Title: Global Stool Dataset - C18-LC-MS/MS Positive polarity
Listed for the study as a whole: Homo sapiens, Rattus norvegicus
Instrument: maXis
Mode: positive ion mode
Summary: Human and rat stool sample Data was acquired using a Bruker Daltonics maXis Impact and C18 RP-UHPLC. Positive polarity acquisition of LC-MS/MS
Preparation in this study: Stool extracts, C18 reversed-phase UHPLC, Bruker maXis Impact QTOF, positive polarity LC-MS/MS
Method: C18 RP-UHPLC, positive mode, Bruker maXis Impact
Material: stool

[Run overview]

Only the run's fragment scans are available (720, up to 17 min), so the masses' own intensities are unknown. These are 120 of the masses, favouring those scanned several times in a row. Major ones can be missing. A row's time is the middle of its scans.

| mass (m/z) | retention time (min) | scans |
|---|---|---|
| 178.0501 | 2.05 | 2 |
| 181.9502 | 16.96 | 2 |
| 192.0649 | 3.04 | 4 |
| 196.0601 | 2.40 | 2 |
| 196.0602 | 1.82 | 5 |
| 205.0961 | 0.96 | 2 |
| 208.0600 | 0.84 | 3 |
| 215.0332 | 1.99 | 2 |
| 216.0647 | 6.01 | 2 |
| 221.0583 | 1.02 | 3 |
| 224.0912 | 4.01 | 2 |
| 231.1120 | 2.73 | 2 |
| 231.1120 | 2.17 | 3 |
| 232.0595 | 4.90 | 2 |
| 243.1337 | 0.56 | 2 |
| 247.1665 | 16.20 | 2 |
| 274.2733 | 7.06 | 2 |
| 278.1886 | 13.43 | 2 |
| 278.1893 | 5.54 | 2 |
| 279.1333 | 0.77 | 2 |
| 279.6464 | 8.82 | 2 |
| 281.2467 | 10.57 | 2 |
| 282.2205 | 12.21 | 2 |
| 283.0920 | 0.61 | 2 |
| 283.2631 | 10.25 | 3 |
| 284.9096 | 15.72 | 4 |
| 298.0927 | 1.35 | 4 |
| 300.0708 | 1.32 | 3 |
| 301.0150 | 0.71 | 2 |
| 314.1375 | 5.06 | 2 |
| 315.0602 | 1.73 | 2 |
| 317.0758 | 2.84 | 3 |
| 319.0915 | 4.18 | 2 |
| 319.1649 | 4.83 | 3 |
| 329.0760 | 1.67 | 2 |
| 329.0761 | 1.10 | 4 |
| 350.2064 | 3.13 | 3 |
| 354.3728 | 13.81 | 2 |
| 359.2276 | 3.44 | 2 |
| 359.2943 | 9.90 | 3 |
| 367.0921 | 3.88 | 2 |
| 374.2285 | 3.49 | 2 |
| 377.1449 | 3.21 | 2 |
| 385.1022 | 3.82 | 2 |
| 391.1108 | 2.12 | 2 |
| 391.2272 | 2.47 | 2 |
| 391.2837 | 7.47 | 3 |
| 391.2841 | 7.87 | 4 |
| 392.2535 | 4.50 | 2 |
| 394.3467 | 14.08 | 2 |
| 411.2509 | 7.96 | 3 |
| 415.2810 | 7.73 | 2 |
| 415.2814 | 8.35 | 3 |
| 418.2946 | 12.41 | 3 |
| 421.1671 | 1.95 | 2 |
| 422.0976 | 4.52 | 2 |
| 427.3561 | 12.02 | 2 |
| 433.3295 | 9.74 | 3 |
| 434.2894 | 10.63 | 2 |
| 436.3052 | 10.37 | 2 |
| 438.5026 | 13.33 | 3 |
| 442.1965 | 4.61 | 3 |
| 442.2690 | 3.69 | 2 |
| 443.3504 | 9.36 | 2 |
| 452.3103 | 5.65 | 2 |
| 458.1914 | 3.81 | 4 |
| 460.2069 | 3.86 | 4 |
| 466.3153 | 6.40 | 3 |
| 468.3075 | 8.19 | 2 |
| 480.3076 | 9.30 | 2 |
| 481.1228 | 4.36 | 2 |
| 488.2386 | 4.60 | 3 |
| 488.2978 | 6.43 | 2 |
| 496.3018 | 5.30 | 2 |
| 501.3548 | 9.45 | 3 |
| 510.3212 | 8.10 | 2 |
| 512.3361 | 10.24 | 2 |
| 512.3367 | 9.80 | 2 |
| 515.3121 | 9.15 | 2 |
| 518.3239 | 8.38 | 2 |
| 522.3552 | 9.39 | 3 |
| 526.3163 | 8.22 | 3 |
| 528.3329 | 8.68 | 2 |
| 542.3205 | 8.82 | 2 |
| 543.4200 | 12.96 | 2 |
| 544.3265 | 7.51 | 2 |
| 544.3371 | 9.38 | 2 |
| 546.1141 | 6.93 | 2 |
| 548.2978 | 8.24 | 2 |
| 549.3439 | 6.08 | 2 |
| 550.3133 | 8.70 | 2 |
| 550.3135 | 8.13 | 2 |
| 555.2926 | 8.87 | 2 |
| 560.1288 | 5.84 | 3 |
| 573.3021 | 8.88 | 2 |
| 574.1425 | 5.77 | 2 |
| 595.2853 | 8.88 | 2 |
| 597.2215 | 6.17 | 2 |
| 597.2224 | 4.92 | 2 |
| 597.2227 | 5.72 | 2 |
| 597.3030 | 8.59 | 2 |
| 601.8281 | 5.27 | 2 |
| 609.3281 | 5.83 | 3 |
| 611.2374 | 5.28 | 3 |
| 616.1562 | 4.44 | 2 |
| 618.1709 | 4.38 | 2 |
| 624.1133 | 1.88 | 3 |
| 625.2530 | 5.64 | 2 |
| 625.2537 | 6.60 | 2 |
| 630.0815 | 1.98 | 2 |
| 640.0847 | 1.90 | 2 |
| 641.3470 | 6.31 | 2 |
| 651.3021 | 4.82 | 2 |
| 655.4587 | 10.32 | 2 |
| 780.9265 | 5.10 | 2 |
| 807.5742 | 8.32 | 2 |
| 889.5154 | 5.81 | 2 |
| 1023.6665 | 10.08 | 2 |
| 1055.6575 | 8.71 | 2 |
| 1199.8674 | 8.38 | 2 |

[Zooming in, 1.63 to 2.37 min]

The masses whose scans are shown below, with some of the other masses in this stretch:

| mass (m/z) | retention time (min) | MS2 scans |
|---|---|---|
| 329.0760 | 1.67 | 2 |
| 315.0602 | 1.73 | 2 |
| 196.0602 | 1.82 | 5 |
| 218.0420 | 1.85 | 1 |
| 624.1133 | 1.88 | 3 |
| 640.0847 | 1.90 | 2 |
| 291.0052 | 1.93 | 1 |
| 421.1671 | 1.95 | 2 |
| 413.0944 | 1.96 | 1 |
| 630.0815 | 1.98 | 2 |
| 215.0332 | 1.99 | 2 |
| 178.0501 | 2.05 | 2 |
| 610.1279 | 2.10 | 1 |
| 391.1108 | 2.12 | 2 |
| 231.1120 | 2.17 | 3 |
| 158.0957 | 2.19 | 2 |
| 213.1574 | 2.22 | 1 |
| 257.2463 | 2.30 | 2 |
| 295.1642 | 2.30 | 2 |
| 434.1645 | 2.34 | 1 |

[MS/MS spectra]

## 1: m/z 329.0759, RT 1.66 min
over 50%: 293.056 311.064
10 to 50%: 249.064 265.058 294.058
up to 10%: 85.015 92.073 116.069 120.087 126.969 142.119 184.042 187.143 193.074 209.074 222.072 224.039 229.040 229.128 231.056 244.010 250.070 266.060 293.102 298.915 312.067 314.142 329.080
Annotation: Mass differences fit H2O to 311.064, 2 H2O to 293.056, CH2O2 + H2O to 265.058. No confident formula. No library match.

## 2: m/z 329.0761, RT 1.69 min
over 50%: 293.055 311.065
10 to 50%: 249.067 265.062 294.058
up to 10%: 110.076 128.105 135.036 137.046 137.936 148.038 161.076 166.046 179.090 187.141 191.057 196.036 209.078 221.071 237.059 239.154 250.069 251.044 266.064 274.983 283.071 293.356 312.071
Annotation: Ion C16H13N2O6+, likely [M+H]+ of C16H12N2O6; structure open. Estimated probability 0.94.
Ranked candidates for C16H12N2O6 [M+H]+:
Actinocin, Cc1c2oc3c(C)ccc(C(=O)O)c3nc-2c(C(=O)O)c(N)c1=O 11%
none of these 89%
Peaks:
311.065 = C16H11N2O5+
293.055 = C16H9N2O4+
283.071 = C15H11N2O4+
221.071 = C14H9N2O+

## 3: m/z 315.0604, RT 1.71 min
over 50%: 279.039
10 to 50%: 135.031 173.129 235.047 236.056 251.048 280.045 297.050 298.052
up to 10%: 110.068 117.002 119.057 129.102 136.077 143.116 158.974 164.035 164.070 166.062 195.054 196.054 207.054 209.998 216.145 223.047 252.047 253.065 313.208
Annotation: Ion formula probably C15H11N2O6+. Estimated probability 0.87.
Ranked candidates for C15H10N2O6 [M+H]+:
Nc1[nH]c(=O)c(C(=O)O)c(-c2ccc3ccoc3c2)c1C(=O)O 5%
Nc1[nH]c(=O)c(C(=O)O)c(-c2cccc3occc23)c1C(=O)O 5%
none of these 90%
Peaks:
297.050 = C15H9N2O5+
235.047 = C11H9NO5+•
207.054 = C13H7N2O+
195.054 = C12H7N2O+
135.031 = C7H5NO2+•

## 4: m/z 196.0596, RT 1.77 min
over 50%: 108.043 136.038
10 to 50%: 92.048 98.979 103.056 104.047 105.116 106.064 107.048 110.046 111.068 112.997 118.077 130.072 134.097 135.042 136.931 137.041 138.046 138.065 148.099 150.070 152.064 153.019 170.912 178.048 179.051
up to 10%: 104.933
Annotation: Ion C9H10NO4+, likely [M+H]+ of C9H9NO4; structure open.

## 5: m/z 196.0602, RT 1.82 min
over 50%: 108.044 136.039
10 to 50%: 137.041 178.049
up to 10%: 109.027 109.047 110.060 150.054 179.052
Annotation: Tentative: N-Acetyl Mesalazine (C9H9NO4, [M+H]+), CC(=O)Nc1ccc(O)c(C(=O)O)c1, or a close isomer. Class: Benzene and substituted derivatives.
Peaks:
178.049 = C9H8NO3+
150.054 = C8H8NO2+
136.039 = C7H6NO2+
110.060 = C6H8NO+
108.044 = C6H6NO+

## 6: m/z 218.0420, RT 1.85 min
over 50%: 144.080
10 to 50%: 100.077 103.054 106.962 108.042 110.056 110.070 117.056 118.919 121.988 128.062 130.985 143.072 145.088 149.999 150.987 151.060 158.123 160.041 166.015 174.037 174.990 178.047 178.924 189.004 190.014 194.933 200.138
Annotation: Comes out with scan 5, and the two masses fit one molecule, C9H9NO4, as [M+H]+ there and [M+Na]+ here. That would make the ion C9H9NNaO4+.

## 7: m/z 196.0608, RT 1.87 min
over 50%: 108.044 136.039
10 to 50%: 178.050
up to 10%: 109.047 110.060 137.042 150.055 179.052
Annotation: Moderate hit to N-Acetyl Mesalazine, CC(=O)Nc1ccc(O)c(C(=O)O)c1; C9H9NO4 as [M+H]+. The formula is firmer than the structure. Class: Benzenoids > Benzene and substituted derivatives.
Peaks:
178.050 = C9H8NO3+
150.055 = C8H8NO2+
136.039 = C7H6NO2+
110.060 = C6H8NO+
108.044 = C6H6NO+

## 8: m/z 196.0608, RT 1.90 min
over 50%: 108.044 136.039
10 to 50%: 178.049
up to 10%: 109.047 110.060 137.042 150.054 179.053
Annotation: [M+H]+ of C9H9NO4. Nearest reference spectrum N-Acetyl Mesalazine, c1cc(NC(C)=O)cc(C(=O)O)c1O; the fit is partial, so an isomer is as likely. Class: Benzenoids / Benzene and substituted derivatives.
Peaks:
178.049 = C9H8NO3+
150.054 = C8H8NO2+
136.039 = C7H6NO2+
110.060 = C6H8NO+
108.044 = C6H6NO+

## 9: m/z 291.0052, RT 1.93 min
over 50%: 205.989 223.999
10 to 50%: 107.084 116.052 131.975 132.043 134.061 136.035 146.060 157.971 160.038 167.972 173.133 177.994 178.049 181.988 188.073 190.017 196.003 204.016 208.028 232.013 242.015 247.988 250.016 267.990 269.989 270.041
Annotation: Likely metal adduct ion. Estimated probability 0.54.

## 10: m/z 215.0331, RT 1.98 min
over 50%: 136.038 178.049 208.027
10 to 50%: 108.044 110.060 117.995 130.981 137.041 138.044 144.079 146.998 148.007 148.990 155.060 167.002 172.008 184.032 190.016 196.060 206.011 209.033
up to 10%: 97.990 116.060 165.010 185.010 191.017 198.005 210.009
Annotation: Probably not a sample metabolite as such: calcium adduct ion, CaC6H11N2O4+. Estimated probability 0.74.

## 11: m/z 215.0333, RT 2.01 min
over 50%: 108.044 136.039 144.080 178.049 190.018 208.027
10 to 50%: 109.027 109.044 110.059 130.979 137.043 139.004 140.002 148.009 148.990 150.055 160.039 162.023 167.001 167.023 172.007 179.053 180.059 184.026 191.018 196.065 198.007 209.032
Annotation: Probably not a sample metabolite as such: calcium adduct ion, CaC6H11N2O4+. Estimated probability 0.74.

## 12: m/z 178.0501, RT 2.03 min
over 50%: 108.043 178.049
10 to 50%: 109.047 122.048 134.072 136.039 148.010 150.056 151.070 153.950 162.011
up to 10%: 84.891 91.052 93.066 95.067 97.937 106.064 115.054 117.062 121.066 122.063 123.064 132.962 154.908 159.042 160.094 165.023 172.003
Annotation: Ion formula probably C9H8NO3+.

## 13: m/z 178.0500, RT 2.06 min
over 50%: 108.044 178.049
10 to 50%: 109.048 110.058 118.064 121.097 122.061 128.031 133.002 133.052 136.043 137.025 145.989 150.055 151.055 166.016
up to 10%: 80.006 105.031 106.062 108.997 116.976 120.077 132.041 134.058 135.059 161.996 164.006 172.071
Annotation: Ion formula probably C9H8NO3+.

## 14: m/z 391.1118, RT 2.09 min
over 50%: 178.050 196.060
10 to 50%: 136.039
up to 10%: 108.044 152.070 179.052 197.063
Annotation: The ion is C18H19N2O8+. Estimated probability 1.00. Likely class: Benzene and substituted derivatives.
Peaks:
196.060 = C9H10NO4+
178.050 = C9H8NO3+
136.039 = C7H6NO2+

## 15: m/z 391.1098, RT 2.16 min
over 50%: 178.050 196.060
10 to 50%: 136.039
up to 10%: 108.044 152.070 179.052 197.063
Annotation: The ion at 196.060 would be the monomer if this is a proton-bound dimer. Formula candidates: C13H19N4O10+ 0.10. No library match.

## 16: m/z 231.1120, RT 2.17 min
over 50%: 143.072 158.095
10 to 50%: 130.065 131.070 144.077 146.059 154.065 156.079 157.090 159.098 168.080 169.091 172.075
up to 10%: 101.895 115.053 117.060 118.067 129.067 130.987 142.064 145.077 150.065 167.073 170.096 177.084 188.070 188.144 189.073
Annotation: Formula C13H14N2O2, ion [M+H]+. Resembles Tetrahydroharman-3-carboxylic acid (CC1NC(C(=O)O)Cc2c1[nH]c1ccccc21) but not peak for peak; possibly an isomer. (Alkaloids and derivatives > Harmala alkaloids).
Peaks:
188.070 = C11H10NO2+
168.080 = C12H10N+
158.095 = C11H12N+
156.079 = C11H10N+
154.065 = C11H8N+
146.059 = C9H8NO+
143.072 = C10H9N+•
142.064 = C10H8N+
130.065 = C9H8N+

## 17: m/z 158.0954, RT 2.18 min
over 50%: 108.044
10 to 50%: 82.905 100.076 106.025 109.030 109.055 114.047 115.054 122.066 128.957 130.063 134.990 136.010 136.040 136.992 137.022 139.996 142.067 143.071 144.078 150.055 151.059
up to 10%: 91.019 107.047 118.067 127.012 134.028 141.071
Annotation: The ion is C11H12N+. A better scan would help confirm this. Some main peaks are unassigned, so the spectrum may be mixed.

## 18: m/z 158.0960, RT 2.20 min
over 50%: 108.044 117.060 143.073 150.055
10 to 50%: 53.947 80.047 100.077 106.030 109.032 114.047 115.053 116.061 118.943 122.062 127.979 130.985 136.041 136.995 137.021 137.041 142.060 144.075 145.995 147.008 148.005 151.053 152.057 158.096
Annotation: Ion formula probably C11H12N+. Possibly formed in the source. Some main peaks are unassigned, so the spectrum may be mixed.

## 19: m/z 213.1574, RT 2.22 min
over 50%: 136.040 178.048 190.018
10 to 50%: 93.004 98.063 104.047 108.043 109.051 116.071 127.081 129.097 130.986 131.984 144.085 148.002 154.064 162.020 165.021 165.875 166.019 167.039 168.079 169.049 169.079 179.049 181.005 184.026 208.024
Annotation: No confident formula. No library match.

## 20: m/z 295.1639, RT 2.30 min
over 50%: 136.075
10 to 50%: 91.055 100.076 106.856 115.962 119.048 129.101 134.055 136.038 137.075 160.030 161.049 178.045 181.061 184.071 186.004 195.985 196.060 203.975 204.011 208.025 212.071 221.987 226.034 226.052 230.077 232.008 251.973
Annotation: Ion formula probably C15H23N2O4+. Some main peaks are unassigned, so the spectrum may be mixed.

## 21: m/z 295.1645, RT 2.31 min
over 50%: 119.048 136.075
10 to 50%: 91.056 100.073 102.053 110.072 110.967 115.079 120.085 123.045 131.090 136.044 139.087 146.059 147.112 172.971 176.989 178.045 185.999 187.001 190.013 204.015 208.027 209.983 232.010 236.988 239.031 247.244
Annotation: Ion C15H23N2O4+, likely [M+H]+ of C15H22N2O4; structure open. Some main peaks are unassigned, so the spectrum may be mixed.

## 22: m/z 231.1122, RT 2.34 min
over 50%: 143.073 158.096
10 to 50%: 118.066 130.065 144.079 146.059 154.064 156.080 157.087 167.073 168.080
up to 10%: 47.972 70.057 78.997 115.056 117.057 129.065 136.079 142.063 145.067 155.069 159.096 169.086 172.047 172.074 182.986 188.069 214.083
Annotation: Tetrahydroharman-3-carboxylic acid, C13H14N2O2, [M+H]+, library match (level 2). SMILES CC1NC(C(=O)O)Cc2c1[nH]c1ccccc21. Class: Alkaloids and derivatives / Harmala alkaloids.
Peaks:
168.080 = C12H10N+
167.073 = C12H9N+•
158.096 = C11H12N+
157.087 = C11H11N+•
156.080 = C11H10N+
154.064 = C11H8N+
146.059 = C9H8NO+
143.073 = C10H9N+•
130.065 = C9H8N+ indolylmethyl (quinolinium)
129.065 = C5H9N2O2+

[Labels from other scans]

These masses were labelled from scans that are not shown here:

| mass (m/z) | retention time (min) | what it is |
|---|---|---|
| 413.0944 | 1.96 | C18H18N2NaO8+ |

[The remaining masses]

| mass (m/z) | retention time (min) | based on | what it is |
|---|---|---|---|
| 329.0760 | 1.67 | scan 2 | probably C16H12N2O6 [M+H]+ |
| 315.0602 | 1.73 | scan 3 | tentatively C15H11N2O6+ |
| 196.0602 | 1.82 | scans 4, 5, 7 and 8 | tentatively N-Acetyl Mesalazine or an isomer, C9H9NO4 [M+H]+ |
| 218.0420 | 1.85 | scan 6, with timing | probably [M+Na]+ of the molecule that gives 196.0602 (tentatively N-Acetyl Mesalazine or an isomer) |
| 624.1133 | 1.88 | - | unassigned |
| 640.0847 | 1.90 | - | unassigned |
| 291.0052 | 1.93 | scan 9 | probably a metal adduct ion |
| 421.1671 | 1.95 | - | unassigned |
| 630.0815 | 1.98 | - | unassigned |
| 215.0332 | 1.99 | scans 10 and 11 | probably a calcium adduct ion |
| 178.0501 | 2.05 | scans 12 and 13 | tentatively C9H8NO3+ |
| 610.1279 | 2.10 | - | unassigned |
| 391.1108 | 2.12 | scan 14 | C18H19N2O8+ |
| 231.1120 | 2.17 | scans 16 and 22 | putatively Tetrahydroharman-3-carboxylic acid, C13H14N2O2 [M+H]+ |
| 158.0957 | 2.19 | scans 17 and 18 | probably C11H12N+ (the spectrum may be mixed) |
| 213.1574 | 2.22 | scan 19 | unassigned |
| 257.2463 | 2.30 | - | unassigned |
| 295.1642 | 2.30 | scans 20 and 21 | probably C15H22N2O4 [M+H]+ (the spectrum may be mixed) |
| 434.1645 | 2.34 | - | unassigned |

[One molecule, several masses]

- At 1.82 min, 2 masses probably come from one molecule, tentatively N-Acetyl Mesalazine or an isomer (C9H9NO4): 196.0602 [M+H]+ and 218.0420 [M+Na]+.